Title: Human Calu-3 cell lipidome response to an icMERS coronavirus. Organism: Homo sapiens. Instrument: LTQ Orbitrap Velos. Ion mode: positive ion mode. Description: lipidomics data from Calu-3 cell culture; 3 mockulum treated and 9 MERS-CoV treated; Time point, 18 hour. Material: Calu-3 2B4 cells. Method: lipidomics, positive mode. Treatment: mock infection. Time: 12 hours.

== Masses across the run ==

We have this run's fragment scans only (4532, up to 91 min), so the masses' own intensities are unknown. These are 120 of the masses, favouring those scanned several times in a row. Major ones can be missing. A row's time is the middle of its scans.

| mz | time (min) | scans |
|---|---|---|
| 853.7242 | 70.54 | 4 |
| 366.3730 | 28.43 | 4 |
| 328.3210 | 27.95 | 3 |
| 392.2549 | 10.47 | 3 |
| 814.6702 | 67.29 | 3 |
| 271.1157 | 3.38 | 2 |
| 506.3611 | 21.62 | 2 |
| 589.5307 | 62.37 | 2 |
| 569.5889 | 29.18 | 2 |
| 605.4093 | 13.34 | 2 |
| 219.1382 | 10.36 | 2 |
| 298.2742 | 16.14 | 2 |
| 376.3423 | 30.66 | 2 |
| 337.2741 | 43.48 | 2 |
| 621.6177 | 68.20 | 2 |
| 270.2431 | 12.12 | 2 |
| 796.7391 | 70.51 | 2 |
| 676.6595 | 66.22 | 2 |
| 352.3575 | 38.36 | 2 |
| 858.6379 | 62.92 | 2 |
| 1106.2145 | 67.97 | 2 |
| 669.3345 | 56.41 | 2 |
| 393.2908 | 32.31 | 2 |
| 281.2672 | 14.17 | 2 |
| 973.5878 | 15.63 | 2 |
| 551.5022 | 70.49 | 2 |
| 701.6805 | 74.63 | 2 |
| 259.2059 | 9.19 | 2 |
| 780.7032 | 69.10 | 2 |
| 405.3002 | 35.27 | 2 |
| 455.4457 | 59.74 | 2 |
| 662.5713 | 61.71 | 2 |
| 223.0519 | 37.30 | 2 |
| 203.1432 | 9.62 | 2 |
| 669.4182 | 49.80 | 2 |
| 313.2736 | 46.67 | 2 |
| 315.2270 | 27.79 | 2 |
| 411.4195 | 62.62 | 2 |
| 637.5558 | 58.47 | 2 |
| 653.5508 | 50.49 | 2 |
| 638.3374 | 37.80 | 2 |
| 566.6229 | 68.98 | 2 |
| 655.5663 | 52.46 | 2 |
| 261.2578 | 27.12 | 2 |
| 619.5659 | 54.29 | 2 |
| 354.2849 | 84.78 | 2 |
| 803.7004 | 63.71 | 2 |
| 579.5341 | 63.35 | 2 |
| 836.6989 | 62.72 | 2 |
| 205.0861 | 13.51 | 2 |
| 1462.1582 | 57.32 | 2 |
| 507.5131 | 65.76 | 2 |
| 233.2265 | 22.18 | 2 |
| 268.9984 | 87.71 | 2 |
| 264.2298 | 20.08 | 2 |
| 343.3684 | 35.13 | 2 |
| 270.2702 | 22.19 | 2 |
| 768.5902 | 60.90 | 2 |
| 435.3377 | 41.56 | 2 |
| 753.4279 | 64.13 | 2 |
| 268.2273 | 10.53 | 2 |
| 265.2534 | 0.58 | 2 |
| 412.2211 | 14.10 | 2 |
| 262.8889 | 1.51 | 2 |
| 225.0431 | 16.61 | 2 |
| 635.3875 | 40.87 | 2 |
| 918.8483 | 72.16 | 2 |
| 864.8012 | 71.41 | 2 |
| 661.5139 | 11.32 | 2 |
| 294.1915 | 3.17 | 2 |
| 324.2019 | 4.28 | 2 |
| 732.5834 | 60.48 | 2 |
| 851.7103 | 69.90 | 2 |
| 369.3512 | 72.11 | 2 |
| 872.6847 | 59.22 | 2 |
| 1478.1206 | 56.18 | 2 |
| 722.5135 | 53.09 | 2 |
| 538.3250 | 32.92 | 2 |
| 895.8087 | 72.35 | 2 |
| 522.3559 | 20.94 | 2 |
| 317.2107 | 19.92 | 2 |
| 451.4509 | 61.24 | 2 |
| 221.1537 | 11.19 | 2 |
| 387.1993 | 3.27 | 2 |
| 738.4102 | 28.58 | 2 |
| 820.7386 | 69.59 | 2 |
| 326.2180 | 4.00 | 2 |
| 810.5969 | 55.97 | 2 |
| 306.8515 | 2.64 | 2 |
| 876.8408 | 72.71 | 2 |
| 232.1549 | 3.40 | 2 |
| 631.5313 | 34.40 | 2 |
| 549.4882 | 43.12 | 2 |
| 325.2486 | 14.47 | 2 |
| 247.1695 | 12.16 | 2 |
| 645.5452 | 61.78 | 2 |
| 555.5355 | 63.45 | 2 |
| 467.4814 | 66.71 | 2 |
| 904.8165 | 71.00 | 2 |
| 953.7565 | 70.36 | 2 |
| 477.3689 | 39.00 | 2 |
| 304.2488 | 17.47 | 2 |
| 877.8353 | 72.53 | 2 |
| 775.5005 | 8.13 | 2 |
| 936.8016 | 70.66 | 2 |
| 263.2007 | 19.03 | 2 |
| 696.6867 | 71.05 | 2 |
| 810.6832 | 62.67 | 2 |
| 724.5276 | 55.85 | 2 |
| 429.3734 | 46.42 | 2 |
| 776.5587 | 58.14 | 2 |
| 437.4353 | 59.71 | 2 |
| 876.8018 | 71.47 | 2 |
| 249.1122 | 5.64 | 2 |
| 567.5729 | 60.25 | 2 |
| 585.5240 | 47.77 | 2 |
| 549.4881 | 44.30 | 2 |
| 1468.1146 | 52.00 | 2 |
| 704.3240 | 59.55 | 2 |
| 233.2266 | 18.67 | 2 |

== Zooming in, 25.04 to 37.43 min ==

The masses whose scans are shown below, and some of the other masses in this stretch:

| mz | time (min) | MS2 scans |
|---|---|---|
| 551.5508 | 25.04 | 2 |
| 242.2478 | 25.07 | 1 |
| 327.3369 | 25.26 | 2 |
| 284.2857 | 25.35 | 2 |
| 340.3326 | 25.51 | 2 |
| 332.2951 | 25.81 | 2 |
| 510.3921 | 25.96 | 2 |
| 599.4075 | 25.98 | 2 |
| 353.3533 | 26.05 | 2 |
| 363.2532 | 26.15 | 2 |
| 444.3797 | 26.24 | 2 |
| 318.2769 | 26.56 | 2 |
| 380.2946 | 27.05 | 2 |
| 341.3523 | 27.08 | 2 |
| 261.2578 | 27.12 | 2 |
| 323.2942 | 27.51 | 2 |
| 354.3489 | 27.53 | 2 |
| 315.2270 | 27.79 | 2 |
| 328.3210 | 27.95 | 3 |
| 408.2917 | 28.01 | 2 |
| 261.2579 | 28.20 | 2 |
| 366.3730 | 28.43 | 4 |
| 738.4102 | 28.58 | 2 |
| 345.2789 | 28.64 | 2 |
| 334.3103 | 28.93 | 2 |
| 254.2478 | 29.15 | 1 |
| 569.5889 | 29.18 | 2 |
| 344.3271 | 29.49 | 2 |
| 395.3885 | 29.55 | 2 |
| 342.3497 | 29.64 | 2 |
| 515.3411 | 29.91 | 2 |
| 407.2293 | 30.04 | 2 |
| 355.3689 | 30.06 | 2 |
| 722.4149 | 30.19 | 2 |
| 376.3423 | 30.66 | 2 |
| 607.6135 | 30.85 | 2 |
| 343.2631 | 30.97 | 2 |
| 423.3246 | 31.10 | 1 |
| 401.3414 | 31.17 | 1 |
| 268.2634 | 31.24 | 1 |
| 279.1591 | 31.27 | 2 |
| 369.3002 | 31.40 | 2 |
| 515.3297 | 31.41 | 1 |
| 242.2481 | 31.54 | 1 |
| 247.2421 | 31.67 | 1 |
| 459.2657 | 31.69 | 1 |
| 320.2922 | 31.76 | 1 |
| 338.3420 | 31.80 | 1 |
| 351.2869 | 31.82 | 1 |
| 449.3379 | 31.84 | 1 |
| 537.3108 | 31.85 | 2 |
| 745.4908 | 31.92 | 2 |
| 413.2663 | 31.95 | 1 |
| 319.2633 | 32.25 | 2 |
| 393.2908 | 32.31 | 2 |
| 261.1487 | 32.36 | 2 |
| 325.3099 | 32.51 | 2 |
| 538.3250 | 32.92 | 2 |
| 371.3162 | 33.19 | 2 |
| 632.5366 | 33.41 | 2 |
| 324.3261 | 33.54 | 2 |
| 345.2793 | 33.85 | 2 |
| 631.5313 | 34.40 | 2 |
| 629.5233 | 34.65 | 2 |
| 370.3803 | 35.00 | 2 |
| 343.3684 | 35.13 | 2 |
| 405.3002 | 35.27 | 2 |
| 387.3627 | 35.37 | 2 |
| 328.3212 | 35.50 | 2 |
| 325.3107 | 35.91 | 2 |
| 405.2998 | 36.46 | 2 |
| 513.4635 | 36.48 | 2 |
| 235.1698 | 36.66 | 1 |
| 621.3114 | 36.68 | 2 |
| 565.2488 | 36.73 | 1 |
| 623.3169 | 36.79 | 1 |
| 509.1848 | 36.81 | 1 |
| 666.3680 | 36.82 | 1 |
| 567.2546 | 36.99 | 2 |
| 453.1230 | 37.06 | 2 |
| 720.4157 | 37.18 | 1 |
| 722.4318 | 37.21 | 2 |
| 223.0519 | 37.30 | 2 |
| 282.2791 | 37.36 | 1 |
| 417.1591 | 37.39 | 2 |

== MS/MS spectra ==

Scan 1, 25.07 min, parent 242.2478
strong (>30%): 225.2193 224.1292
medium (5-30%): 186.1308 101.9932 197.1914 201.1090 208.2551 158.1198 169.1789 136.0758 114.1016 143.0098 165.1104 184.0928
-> Tentative composition C15H32NO+. Much of the strong signal is not assigned to this ion.

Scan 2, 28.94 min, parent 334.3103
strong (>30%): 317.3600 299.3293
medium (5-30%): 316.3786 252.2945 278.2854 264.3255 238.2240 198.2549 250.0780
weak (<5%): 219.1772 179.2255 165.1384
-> Tentative composition C22H40NO+. Much of the strong signal is not assigned to this ion.

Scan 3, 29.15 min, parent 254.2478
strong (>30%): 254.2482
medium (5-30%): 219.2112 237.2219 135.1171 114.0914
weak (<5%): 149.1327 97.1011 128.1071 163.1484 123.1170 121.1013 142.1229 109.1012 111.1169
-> Tentatively the lipid FA 16:1 amide (C16H31NO, [M+H]+). Confidence 0.52.
Assigned peaks: 254.2482: precursor | 237.2219: C16H29O+ (NH3 lost) | 219.2112: C16H27+ (H2O + NH3 lost) | 142.1229: C8H16NO+ | 135.1171: C10H15+ | 128.1071: C7H14NO+ | 123.1170: C9H15+ | 121.1013: C9H13+ | 114.0914: C6H12NO+ | 111.1169: C8H15+ | 109.1012: C8H13+ | 97.1011: C7H13+

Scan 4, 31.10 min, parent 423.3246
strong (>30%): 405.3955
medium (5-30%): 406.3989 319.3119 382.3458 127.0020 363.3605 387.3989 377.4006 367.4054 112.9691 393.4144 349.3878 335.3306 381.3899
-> Tentative composition C27H44NaO2+. This ion alone may not settle the call. Much of the strong signal is not assigned to this ion.

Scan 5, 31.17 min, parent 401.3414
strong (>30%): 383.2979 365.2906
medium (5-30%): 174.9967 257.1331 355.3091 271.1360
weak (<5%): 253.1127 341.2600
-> The ion is C27H45O2+. A better scan would help confirm this. Much of the strong signal is not assigned to this ion.

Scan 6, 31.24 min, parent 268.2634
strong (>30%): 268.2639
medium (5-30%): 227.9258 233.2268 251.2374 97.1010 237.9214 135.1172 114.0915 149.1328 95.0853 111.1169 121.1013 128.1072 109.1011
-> The ion is C17H34NO+. Confidence 0.97.
Assigned peaks: 268.2639: precursor | 251.2374: C17H31O+ (NH3 lost) | 233.2268: C17H29+ (H2O + NH3 lost) | 135.1172: C10H15+ | 128.1072: C7H14NO+ | 121.1013: C9H13+ | 114.0915: C6H12NO+ | 111.1169: C8H15+ | 109.1011: C8H13+ | 97.1010: C7H13+ | 95.0853: C7H11+

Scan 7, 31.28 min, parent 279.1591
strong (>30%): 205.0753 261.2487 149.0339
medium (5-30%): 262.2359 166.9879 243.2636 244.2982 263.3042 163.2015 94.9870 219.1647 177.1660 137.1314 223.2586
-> The ion is C16H23O4+. A better scan would help confirm this. Much of the strong signal is not assigned to this ion.

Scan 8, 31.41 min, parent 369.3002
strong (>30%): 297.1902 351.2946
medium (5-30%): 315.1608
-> Tentative composition C22H41O4+. A better scan would help confirm this. Much of the strong signal is not assigned to this ion.

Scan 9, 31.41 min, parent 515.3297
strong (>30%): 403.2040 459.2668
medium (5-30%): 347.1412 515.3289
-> Ion C31H48O4P+, likely [M+H]+ of C31H47O4P; structure open. Confidence 0.85.
Assigned peaks: 515.3289: precursor | 459.2668: C27H40O4P+ (C4H8 lost) | 403.2040: C23H32O4P+ | 347.1412: C19H24O4P+

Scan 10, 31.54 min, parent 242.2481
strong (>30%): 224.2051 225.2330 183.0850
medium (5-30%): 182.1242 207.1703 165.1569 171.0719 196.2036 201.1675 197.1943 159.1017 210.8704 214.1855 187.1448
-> Tentative composition C15H32NO+. A better scan would help confirm this. Much of the strong signal is not assigned to this ion.

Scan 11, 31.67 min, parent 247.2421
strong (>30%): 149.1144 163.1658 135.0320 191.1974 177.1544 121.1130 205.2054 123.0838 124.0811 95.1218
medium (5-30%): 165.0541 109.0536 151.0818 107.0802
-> The ion is C18H31+. A better scan would help confirm this. Much of the strong signal is not assigned to this ion.

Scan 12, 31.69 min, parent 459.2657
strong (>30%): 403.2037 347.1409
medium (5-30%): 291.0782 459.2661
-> Tentative composition C27H40O4P+. Confidence 0.54.
Assigned peaks: 459.2661: precursor | 403.2037: C23H32O4P+ (C4H8 lost) | 347.1409: C19H24O4P+ | 291.0782: C15H16O4P+

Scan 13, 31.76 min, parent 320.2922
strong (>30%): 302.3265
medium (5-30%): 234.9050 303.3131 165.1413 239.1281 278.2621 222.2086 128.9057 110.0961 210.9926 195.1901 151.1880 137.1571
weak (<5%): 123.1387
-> Tentative composition C19H39NNaO+. This ion alone may not settle the call. Much of the strong signal is not assigned to this ion.

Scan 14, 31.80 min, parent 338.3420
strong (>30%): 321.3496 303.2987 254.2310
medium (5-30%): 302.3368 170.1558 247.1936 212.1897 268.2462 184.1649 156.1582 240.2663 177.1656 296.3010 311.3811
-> Tentative composition C22H44NO+. A better scan would help confirm this.

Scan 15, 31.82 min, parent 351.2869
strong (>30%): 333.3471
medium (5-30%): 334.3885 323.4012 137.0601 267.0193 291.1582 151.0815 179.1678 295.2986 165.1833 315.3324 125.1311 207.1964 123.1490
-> Tentative composition C20H40NaO3+. This ion alone may not settle the call.

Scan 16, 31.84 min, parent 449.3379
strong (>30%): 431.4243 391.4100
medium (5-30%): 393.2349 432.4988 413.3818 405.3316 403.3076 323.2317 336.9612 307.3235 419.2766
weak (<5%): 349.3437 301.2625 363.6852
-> Tentative composition C26H45N2O4+. A better scan would help confirm this. Much of the strong signal is not assigned to this ion.

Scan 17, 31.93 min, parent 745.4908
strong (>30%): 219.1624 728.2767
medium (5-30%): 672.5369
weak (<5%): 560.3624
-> Ion C44H65N4O6+, likely [M+NH4]+ of C44H61N3O6; structure open. This ion alone may not settle the call. Confidence 0.72.
Assigned peaks: 219.1624: C14H21NO+•

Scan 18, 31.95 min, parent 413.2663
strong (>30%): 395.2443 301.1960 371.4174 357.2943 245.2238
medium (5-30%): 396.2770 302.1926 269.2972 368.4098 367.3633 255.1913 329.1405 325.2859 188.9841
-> The ion is C24H38NaO4+. A better scan would help confirm this.

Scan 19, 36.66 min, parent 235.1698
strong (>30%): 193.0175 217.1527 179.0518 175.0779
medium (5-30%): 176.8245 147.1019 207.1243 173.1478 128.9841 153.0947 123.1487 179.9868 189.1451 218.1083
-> Tentative composition C15H23O2+. A better scan would help confirm this. Much of the strong signal is not assigned to this ion.

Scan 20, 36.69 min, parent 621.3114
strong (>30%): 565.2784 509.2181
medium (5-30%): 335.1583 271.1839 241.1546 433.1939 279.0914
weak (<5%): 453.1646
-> The ion is C33H51O7P2+. A better scan would help confirm this. Much of the strong signal is not assigned to this ion.

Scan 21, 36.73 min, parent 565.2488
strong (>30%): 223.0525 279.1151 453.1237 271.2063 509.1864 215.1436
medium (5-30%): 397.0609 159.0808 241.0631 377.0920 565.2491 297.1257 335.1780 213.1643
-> Tentative composition C29H43O7P2+. Confidence 0.58.
Assigned peaks: 565.2491: precursor | 509.1864: C25H35O7P2+ (C4H8 lost) | 453.1237: C21H27O7P2+ | 397.0609: C17H19O7P2+ | 377.0920: C15H23O7P2+ | 335.1780: C19H28O3P+ | 297.1257: C15H22O4P+ | 279.1151: C15H20O3P+ | 271.2063: C19H27O+ | 241.0631: C11H14O4P+ | 223.0525: C11H12O3P+ | 215.1436: C15H19O+ | 213.1643: C16H21+ | 159.0808: C11H11O+

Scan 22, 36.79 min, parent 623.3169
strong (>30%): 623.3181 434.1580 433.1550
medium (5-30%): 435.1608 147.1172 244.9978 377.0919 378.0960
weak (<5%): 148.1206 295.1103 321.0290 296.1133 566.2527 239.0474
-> Tentative composition C33H51O7P2+. The selected precursor is its M+2 isotope peak.

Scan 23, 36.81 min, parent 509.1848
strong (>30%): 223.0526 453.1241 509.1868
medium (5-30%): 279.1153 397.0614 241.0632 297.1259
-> Reads as metal adduct ion. Confidence 0.66.

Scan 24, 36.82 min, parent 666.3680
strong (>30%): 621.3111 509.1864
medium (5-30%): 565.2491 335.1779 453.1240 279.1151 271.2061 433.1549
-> Mass differences fit C2H7N to 621.3111. Candidate ion formulas, none certain: C35H58NO7P2+ 0.45. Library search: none.

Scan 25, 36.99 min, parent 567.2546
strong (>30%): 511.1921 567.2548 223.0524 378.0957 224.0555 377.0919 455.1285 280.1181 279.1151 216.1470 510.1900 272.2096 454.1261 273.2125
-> Mass differences fit C4H8 to 511.1921. No confident formula. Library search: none.

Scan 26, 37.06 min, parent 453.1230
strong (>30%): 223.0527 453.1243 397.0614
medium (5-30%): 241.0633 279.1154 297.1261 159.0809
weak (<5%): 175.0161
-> Mass differences fit C4H8 to 397.0614. Candidate ion formulas, none certain: C21H27O7P2+ 0.23. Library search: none.

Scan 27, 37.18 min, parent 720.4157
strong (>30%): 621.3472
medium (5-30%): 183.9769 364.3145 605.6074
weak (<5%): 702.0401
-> Candidate ion formulas, none certain: C39H64NO7P2+ 0.21. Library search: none.

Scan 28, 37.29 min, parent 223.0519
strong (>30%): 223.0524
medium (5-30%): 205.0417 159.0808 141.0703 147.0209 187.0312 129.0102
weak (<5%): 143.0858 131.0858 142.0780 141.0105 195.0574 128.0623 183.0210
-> Tentative composition C12H12ClO2+. This spectrum alone may not be enough to confirm it. Confidence 0.81.
Assigned peaks: 223.0524: precursor | 205.0417: C12H10ClO+ (H2O lost) | 195.0574: C11H12ClO+ (CO lost) | 187.0312: C12H8Cl+ (2 H2O lost) | 183.0210: C9H8ClO2+ (C3H4 lost) | 159.0808: C11H11O+ (CHClO lost) | 147.0209: C6H8ClO2+ (C6H4 lost) | 143.0858: C11H11+ (CHClO2 lost) | 142.0780: C11H10+• | 141.0703: C11H9+ (CH3ClO2 lost) | 141.0105: C7H6ClO+ (C5H6O lost) | 131.0858: C10H11+ (C2HClO2 lost) | 129.0102: C6H6ClO+ (C6H6O lost) | 128.0623: C10H8+•

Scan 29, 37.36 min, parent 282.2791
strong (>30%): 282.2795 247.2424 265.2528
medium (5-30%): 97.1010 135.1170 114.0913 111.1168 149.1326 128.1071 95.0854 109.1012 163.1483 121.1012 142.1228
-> Tentatively the lipid FA 18:1 amide (C18H35NO, [M+H]+). Confidence 0.61.
Assigned peaks: 282.2795: precursor | 265.2528: C18H33O+ (NH3 lost) | 247.2424: C18H31+ (H2O + NH3 lost) | 149.1326: C11H17+ | 142.1228: C8H16NO+ | 135.1170: C10H15+ | 128.1071: C7H14NO+ | 121.1012: C9H13+ | 114.0913: C6H12NO+ | 111.1168: C8H15+ | 109.1012: C8H13+ | 97.1010: C7H13+ | 95.0854: C7H11+

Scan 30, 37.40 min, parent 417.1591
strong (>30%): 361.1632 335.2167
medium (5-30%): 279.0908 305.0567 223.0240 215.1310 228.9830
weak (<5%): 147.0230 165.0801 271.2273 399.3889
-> Tentative composition C19H31O6P2+. A better scan would help confirm this. Much of the strong signal is not assigned to this ion.

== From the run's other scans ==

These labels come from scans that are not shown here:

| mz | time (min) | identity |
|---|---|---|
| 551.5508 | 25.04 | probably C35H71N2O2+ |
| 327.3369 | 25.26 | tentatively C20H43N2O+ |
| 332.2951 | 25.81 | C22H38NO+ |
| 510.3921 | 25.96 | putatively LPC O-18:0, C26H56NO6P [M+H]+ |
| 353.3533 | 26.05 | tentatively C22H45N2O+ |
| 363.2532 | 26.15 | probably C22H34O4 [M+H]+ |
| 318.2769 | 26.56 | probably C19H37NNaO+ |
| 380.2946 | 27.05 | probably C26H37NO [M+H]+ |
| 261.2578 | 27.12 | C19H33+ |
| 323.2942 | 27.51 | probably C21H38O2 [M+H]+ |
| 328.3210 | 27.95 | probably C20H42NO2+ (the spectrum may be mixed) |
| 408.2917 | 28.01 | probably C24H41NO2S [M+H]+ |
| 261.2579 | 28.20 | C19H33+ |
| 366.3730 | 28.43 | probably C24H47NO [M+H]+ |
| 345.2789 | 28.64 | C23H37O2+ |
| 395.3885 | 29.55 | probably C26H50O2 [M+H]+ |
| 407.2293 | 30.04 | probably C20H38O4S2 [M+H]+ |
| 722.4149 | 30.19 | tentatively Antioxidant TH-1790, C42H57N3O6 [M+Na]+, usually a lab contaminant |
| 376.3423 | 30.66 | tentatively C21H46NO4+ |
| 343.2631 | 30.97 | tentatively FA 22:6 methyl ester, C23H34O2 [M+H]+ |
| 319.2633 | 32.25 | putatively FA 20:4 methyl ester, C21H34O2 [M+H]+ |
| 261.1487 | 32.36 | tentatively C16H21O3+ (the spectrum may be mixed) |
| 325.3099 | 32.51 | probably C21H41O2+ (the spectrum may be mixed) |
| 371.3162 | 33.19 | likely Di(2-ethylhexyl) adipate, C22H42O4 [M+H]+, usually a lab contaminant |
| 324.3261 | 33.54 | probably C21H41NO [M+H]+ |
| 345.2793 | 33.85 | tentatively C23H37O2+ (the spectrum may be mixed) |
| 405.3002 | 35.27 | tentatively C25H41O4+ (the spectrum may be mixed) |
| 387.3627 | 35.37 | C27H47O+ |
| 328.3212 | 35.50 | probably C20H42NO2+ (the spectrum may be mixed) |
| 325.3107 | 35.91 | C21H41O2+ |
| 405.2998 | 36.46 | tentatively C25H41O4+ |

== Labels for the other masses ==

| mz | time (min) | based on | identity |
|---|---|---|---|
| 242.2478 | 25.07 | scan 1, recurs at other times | tentatively C15H32NO+ (the spectrum may be mixed) (perhaps background, or a peak's tail) |
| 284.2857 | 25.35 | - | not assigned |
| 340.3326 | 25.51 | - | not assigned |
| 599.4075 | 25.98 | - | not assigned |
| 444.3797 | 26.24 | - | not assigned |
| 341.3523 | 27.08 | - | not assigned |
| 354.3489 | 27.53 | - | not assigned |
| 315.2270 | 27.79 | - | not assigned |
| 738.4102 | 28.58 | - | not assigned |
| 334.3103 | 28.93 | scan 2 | tentatively C22H40NO+ (the spectrum may be mixed) |
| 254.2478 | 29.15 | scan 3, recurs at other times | tentatively FA 16:1 amide, C16H31NO [M+H]+ (perhaps background, or a peak's tail) |
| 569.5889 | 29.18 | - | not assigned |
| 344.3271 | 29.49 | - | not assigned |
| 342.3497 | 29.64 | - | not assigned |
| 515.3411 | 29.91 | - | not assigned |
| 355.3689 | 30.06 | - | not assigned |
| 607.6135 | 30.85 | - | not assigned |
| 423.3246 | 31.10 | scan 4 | tentatively C27H44NaO2+ (the spectrum may be mixed) |
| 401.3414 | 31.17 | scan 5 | probably C27H45O2+ (the spectrum may be mixed) |
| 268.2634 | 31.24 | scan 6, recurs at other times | C17H34NO+ (perhaps background, or a peak's tail) |
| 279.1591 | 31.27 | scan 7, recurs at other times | probably C16H23O4+ (the spectrum may be mixed) (perhaps background, or a peak's tail) |
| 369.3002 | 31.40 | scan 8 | tentatively C22H41O4+ (the spectrum may be mixed) |
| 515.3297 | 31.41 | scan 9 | probably C31H47O4P [M+H]+ |
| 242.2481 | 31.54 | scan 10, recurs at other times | tentatively C15H32NO+ (the spectrum may be mixed) (perhaps background, or a peak's tail) |
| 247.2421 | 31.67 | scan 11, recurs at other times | probably C18H31+ (the spectrum may be mixed) (perhaps background, or a peak's tail) |
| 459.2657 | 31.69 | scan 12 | tentatively C27H40O4P+ |
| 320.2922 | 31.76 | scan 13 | tentatively C19H39NNaO+ (the spectrum may be mixed) |
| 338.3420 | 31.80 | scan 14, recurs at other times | tentatively C22H44NO+ (perhaps background, or a peak's tail) |
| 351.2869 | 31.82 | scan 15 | tentatively C20H40NaO3+ |
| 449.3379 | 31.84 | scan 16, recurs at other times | tentatively C26H45N2O4+ (the spectrum may be mixed) (perhaps background, or a peak's tail) |
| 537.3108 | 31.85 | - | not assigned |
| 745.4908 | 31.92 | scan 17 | probably C44H61N3O6 [M+NH4]+ |
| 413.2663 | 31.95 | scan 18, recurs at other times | probably C24H38NaO4+ (perhaps background, or a peak's tail) |
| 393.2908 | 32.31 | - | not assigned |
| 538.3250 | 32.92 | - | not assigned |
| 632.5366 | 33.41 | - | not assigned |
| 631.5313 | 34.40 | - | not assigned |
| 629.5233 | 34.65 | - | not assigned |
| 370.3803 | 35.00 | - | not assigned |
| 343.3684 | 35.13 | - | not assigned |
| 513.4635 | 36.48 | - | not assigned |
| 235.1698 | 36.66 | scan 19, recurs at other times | tentatively C15H23O2+ (the spectrum may be mixed) (perhaps background, or a peak's tail) |
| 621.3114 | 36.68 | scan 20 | probably C33H51O7P2+ (the spectrum may be mixed) |
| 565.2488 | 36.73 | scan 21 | tentatively C29H43O7P2+ |
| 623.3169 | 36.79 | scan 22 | perhaps an isotope peak of C33H51O7P2+ |
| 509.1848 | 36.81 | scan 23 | probably a metal adduct ion |
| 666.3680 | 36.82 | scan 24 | not assigned |
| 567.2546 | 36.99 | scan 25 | not assigned |
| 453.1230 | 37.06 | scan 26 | not assigned |
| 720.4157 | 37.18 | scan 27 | not assigned |
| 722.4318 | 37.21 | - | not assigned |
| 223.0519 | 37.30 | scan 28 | tentatively C12H12ClO2+ |
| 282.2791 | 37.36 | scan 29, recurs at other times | tentatively FA 18:1 amide, C18H35NO [M+H]+, usually a lab contaminant (perhaps background, or a peak's tail) |
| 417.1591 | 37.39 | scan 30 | tentatively C19H31O6P2+ (the spectrum may be mixed) |